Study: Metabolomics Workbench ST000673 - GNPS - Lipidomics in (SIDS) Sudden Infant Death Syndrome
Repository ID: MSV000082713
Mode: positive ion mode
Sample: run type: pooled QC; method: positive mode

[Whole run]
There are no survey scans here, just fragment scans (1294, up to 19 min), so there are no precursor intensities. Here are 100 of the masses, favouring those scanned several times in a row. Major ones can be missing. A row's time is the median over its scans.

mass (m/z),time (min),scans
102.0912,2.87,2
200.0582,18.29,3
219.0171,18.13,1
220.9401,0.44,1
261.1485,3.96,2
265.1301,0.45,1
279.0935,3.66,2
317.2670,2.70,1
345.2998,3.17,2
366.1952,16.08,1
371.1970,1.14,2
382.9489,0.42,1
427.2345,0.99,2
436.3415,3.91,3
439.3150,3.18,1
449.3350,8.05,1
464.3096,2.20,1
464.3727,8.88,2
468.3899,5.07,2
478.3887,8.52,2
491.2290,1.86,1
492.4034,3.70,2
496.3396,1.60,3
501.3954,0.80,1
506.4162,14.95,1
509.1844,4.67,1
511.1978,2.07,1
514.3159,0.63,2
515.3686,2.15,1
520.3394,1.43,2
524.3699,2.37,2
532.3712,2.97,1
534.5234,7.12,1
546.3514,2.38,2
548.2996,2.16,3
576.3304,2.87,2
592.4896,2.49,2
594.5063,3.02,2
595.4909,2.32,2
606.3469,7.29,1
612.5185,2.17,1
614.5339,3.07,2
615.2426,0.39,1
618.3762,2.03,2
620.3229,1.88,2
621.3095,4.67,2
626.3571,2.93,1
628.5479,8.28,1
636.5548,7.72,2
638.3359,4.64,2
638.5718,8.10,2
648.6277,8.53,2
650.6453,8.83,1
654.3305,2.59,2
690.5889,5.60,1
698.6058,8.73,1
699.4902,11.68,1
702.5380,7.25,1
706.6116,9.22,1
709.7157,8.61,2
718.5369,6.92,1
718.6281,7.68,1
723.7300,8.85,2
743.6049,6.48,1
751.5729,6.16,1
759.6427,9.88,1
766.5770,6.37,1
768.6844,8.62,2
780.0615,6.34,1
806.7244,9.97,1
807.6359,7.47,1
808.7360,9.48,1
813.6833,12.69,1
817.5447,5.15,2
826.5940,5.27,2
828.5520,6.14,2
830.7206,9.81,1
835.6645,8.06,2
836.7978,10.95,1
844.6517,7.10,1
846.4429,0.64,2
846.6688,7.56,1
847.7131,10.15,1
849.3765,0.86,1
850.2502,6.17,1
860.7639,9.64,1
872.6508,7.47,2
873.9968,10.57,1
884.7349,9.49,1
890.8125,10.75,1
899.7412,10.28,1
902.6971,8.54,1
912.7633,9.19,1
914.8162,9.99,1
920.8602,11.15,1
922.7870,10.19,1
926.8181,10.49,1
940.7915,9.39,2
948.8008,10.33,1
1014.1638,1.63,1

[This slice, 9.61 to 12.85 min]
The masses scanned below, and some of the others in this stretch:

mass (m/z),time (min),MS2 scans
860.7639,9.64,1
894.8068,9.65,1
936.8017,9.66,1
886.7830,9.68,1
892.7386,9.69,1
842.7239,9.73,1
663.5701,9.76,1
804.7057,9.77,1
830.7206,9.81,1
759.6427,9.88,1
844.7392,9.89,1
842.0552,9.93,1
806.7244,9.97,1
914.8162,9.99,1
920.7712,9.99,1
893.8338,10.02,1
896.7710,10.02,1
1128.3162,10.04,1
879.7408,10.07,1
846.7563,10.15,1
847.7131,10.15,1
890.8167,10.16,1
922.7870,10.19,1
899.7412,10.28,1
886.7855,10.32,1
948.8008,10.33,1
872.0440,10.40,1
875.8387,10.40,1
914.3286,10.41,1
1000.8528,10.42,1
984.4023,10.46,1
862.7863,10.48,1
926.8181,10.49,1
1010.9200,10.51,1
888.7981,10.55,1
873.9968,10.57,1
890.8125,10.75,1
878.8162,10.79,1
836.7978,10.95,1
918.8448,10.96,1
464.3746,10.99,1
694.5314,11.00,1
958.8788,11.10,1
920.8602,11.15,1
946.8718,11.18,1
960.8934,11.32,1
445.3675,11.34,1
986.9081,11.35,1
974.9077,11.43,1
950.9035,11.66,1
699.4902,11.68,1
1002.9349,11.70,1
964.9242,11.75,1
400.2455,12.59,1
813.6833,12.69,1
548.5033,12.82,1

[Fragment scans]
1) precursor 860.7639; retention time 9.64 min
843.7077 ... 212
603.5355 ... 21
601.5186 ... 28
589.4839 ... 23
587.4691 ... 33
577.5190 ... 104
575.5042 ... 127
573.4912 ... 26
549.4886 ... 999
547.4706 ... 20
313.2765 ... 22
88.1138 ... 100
Ion C54H102NO6+, likely [M+NH4]+ of C54H98O6; structure open. Confidence 0.95. Class: Glycerolipids.
Peaks:
  577.5190 C37H69O4+
  575.5042 C37H67O4+
  549.4886 C35H65O4+

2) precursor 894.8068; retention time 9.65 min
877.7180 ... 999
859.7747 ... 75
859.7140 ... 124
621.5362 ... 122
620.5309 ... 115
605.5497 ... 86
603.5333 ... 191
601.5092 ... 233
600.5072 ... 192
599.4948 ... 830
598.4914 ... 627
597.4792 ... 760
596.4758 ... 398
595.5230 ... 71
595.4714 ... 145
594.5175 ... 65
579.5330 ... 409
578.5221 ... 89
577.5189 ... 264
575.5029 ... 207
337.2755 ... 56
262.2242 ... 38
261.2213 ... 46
Tentative composition C55H106NO7+. The selected precursor is its M+2 isotope peak.

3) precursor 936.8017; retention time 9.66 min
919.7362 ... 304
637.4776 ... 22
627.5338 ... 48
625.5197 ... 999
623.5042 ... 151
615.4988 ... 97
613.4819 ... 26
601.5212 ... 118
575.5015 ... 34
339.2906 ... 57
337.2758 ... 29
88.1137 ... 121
Tentative composition C60H106NO6+. Confidence 0.81.
Peaks:
  627.5338 C41H71O4+
  625.5197 C41H69O4+
  623.5042 C41H67O4+
  615.4988 C39H67O5+
  601.5212 C39H69O4+
  339.2906 C21H39O3+

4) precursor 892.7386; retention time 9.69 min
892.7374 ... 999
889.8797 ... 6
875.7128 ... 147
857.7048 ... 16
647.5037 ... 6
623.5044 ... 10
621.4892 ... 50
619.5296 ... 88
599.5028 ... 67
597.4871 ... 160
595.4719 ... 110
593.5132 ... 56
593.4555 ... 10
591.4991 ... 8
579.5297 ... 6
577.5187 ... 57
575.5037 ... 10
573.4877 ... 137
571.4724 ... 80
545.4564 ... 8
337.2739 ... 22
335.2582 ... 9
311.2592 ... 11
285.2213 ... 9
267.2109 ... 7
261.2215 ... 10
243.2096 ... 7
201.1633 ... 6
Lipid: TG 54:8 (C57H94O6, [M+NH4]+). Sum composition; the individual chains are not resolved.
Peaks:
  892.7374 precursor
  875.7128 C57H95O6+ (NH3 lost)
  857.7048 C57H93O5+ (H2O + NH3 lost)
  623.5044 C41H67O4+
  621.4892 C41H65O4+
  619.5296 C39H71O5+
  599.5028 C39H67O4+
  597.4871 C39H65O4+
  595.4719 C39H63O4+
  593.5132 C37H69O5+
  593.4555 C39H61O4+
  591.4991 C37H67O5+
  577.5187 C37H69O4+
  575.5037 C37H67O4+
  573.4877 C37H65O4+
  571.4724 C37H63O4+
  545.4564 C35H61O4+
  337.2739 C21H37O3+
  335.2582 C21H35O3+
  311.2592 C19H35O3+
  285.2213 C20H29O+
  267.2109 C20H27+
  261.2215 C18H29O+
  243.2096 C18H27+

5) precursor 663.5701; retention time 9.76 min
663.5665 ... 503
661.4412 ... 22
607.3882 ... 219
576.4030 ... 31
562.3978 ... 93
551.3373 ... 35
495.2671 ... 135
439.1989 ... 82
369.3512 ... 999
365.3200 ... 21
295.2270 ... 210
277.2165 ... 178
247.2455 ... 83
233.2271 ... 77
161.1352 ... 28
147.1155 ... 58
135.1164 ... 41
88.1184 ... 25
Ion C45H75O3+, likely [M+H]+ of C45H74O3; structure open. Confidence 0.94.
Peaks:
  663.5665 precursor
  369.3512 C27H45+
  295.2270 C18H31O3+
  277.2165 C18H29O2+
  233.2271 C17H29+
  135.1164 C10H15+

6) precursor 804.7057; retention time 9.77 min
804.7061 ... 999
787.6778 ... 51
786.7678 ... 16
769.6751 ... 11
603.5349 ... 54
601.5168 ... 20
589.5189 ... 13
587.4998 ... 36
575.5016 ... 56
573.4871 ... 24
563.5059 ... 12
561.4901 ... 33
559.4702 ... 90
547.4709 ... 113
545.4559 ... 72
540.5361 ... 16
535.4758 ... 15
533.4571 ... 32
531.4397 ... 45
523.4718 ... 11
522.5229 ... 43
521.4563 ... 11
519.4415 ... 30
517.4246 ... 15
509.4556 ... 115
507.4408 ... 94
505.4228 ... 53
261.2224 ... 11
The ion is C50H94NO6+. Confidence 0.98.
Peaks:
  804.7061 precursor
  787.6778 C50H91O6+ (NH3 lost)
  769.6751 C50H89O5+ (H2O + NH3 lost)
  603.5349 C39H71O4+
  601.5168 C39H69O4+
  589.5189 C38H69O4+
  575.5016 C37H67O4+
  573.4871 C37H65O4+
  563.5059 C36H67O4+
  561.4901 C36H65O4+
  559.4702 C36H63O4+
  547.4709 C35H63O4+
  545.4559 C35H61O4+
  540.5361 C34H70NO3+
  535.4758 C34H63O4+
  533.4571 C34H61O4+
  531.4397 C34H59O4+
  523.4718 C33H63O4+
  522.5229 C34H68NO2+
  521.4563 C33H61O4+
  519.4415 C33H59O4+
  517.4246 C33H57O4+
  509.4556 C32H61O4+
  507.4408 C32H59O4+
  505.4228 C32H57O4+
  261.2224 C18H29O+

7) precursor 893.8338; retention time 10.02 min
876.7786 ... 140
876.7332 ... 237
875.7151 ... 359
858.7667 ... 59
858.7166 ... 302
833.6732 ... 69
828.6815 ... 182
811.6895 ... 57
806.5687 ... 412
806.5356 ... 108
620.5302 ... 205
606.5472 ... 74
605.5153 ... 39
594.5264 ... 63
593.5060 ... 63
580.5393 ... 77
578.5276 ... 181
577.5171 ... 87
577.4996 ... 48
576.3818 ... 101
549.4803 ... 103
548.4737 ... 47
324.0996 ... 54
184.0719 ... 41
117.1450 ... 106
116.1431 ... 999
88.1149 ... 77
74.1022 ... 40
Tentative composition C56H110NO6+. The selected precursor is its M+1 isotope peak.

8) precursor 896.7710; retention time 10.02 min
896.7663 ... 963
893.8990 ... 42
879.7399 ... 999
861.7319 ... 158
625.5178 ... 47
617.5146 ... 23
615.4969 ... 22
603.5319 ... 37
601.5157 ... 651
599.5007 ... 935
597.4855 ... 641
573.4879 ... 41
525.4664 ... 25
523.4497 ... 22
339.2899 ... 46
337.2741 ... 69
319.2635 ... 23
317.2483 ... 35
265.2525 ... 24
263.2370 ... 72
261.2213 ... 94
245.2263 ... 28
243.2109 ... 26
Level 3: TG 54:6 | C57H98O6 | [M+NH4]+.
Peaks:
  896.7663 precursor
  879.7399 C57H99O6+ (NH3 lost)
  861.7319 C57H97O5+ (H2O + NH3 lost)
  625.5178 C41H69O4+
  599.5007 C39H67O4+
  597.4855 C39H65O4+
  573.4879 C37H65O4+
  339.2899 C21H39O3+
  337.2741 C21H37O3+
  263.2370 C18H31O+
  261.2213 C18H29O+

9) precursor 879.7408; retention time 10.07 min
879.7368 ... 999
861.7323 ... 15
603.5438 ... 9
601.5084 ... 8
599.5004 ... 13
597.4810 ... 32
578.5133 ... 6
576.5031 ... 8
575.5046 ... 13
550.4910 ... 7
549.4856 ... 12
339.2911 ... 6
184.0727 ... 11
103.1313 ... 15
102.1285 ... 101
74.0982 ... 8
Comes out with scan 8, and the two masses fit one molecule, C57H98O6, as [M+NH4]+ there and [M+H]+ here. From this scan alone: Tentative composition C55H100NaO6+.

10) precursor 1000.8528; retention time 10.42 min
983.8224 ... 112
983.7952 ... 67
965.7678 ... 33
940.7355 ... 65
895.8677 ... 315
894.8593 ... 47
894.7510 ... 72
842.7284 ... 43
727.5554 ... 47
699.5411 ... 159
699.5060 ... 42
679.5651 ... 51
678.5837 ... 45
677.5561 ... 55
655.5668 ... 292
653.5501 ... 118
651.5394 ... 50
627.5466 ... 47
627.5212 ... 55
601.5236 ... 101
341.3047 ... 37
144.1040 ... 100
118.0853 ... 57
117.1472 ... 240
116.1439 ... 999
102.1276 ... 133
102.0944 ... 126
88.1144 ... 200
Tentative composition C60H115NNaO8+. Another ion of the same compound would help confirm this. Confidence 0.52.
Peaks:
  983.8224 C60H112NaO8+ (NH3 lost)
  895.8677 C57H115O6+ (C3NNaO2 lost)
  894.8593 C58H113NNaO3+ (C2H2O5 lost)
  655.5668 C41H76NaO4+
  653.5501 C41H74NaO4+
  601.5236 C39H69O4+
  116.1439 C7H18N+
  102.1276 C6H16N+

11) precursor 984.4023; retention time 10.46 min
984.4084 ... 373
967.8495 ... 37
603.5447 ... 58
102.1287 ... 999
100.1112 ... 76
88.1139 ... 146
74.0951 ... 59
By mass alone: 102.1287 C6H16N+, 100.1112 C6H14N+.

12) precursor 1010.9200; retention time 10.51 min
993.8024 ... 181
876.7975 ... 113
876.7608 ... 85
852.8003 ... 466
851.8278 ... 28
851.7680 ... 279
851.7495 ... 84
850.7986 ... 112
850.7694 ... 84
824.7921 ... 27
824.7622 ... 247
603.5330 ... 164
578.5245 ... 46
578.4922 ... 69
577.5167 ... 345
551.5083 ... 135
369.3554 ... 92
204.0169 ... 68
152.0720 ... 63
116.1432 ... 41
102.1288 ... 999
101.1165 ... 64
By mass alone: 152.0720 C8H10NO2+, 102.1288 C6H16N+.

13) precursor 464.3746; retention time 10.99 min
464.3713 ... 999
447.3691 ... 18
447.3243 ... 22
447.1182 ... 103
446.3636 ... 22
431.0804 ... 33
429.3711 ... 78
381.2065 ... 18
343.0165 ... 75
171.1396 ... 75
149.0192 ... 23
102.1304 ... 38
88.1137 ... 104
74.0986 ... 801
Tentative composition C28H50NO4+. This scan alone may not settle the call. Some main peaks are unassigned, so the spectrum may be mixed.

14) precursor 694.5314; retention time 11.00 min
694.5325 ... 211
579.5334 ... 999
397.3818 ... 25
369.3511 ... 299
Tentative composition C37H77NO8P+.

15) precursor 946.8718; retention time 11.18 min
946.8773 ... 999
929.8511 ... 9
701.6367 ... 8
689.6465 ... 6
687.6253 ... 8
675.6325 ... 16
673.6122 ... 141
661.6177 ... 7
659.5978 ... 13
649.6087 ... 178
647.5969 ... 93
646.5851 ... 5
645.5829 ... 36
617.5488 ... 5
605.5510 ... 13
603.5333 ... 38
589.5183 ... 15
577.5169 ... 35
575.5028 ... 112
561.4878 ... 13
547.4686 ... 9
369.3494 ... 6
The ion is C60H116NO6+. Confidence 1.00. Class: Glycerolipids.
Peaks:
  946.8773 precursor
  929.8511 C60H113O6+ (NH3 lost)
  687.6253 C45H83O4+
  675.6325 C44H83O4+
  673.6122 C44H81O4+
  661.6177 C43H81O4+
  659.5978 C43H79O4+
  647.5969 C42H79O4+
  645.5829 C42H77O4+
  605.5510 C39H73O4+
  603.5333 C39H71O4+
  589.5183 C38H69O4+
  577.5169 C37H69O4+
  575.5028 C37H67O4+
  561.4878 C36H65O4+

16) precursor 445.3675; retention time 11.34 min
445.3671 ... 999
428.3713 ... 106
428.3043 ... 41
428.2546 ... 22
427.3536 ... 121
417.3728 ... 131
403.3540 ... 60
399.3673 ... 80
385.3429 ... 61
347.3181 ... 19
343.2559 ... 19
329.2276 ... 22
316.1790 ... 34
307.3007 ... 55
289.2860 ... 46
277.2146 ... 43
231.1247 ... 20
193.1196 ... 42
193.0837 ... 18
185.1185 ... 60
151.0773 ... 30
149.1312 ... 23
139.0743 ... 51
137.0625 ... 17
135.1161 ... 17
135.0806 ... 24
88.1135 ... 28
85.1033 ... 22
Tentative composition C29H49O3+. This spectrum alone may not be enough to confirm it.

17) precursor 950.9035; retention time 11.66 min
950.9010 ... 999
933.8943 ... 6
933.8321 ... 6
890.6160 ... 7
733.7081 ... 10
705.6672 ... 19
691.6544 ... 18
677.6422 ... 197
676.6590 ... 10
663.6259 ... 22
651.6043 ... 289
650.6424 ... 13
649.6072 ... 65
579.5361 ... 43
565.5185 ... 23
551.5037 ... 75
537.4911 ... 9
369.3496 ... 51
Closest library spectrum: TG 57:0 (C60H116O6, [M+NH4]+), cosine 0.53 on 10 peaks; too weak to name it.

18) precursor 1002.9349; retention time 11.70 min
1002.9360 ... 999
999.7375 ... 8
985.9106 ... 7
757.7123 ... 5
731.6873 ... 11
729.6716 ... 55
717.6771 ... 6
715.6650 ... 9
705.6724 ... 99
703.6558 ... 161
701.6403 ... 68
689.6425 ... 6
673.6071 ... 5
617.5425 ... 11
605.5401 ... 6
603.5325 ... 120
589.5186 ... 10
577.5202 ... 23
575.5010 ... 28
The ion is C64H124NO6+.

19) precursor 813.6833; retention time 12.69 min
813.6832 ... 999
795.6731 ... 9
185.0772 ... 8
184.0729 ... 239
Likely the lipid SM 42:2;O2 (C47H93N2O6P, [M+H]+). Confidence 0.87.
Peaks:
  813.6832 precursor
  184.0729 C5H15NO4P+

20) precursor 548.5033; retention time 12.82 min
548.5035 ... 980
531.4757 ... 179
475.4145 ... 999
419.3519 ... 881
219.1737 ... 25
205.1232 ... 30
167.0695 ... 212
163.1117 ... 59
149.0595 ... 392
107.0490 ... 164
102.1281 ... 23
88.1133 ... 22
[M+NH4]+ of C35H62O3; a weak lead is Irganox 1076, CCCCCCCCCCCCCCCCCCOC(=O)CCc1cc(C(C)(C)C)c(O)c(C(C)(C)C)c1 or something close to it. Confidence 0.54.
Peaks:
  548.5035 precursor
  531.4757 C35H63O3+ (NH3 lost)
  475.4145 C31H55O3+ (C4H11N lost)
  419.3519 C27H47O3+ (C8H19N lost)
  167.0695 C9H11O3+
  163.1117 C11H15O+
  149.0595 C9H9O2+
  107.0490 C7H7O+

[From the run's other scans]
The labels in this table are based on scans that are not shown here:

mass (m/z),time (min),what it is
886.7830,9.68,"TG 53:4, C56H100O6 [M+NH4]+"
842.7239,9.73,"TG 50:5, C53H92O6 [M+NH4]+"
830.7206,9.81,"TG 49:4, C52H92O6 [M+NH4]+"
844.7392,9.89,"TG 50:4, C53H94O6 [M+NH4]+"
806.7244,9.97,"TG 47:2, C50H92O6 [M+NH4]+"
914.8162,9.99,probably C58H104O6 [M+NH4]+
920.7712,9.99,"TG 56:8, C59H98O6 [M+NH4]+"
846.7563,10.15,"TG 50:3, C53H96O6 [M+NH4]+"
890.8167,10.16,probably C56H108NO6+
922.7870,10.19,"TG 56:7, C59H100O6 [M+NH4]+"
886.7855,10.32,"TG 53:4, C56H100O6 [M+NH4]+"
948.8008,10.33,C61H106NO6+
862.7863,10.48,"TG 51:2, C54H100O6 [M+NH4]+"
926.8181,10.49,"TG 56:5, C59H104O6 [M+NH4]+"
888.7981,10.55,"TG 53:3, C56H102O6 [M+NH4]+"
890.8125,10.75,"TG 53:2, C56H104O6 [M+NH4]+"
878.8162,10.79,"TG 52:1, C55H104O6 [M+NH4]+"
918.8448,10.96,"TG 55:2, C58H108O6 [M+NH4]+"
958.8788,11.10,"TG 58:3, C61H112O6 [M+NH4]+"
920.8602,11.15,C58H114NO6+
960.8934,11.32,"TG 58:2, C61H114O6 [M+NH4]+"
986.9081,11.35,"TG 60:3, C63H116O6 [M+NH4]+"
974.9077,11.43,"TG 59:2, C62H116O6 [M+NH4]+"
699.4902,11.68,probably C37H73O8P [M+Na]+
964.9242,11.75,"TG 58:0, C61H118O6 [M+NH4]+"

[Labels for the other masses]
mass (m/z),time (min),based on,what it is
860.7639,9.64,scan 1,probably C54H98O6 [M+NH4]+
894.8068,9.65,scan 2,perhaps an isotope peak of C55H106NO7+
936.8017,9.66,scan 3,tentatively C60H106NO6+
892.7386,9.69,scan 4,"TG 54:8, C57H94O6 [M+NH4]+"
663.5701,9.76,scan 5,probably C45H74O3 [M+H]+
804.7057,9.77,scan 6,C50H94NO6+
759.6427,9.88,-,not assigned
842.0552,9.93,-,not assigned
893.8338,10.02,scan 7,perhaps an isotope peak of C56H110NO6+
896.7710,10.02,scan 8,"TG 54:6, C57H98O6 [M+NH4]+"
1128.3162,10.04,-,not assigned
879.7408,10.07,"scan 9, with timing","tentatively C55H100NaO6+, though it may just be [M+H]+ of the molecule that gives 896.7710 (TG 54:6)"
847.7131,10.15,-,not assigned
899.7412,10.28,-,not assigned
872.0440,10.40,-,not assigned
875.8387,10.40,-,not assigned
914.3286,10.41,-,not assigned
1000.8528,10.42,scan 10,tentatively C60H115NNaO8+
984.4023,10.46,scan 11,not assigned
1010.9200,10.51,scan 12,not assigned
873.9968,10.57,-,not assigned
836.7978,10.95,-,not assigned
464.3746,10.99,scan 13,tentatively C28H50NO4+ (the spectrum may be mixed)
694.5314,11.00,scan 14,tentatively C37H77NO8P+
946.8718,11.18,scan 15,C60H116NO6+
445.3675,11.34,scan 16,tentatively C29H49O3+
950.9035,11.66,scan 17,not assigned
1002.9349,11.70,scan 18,probably C64H124NO6+
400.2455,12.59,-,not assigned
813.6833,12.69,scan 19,"likely SM 42:2;O2, C47H93N2O6P [M+H]+"
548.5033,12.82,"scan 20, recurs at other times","tentatively Irganox 1076 or an isomer, C35H62O3 [M+NH4]+, usually a lab contaminant (perhaps background, or a peak's tail)"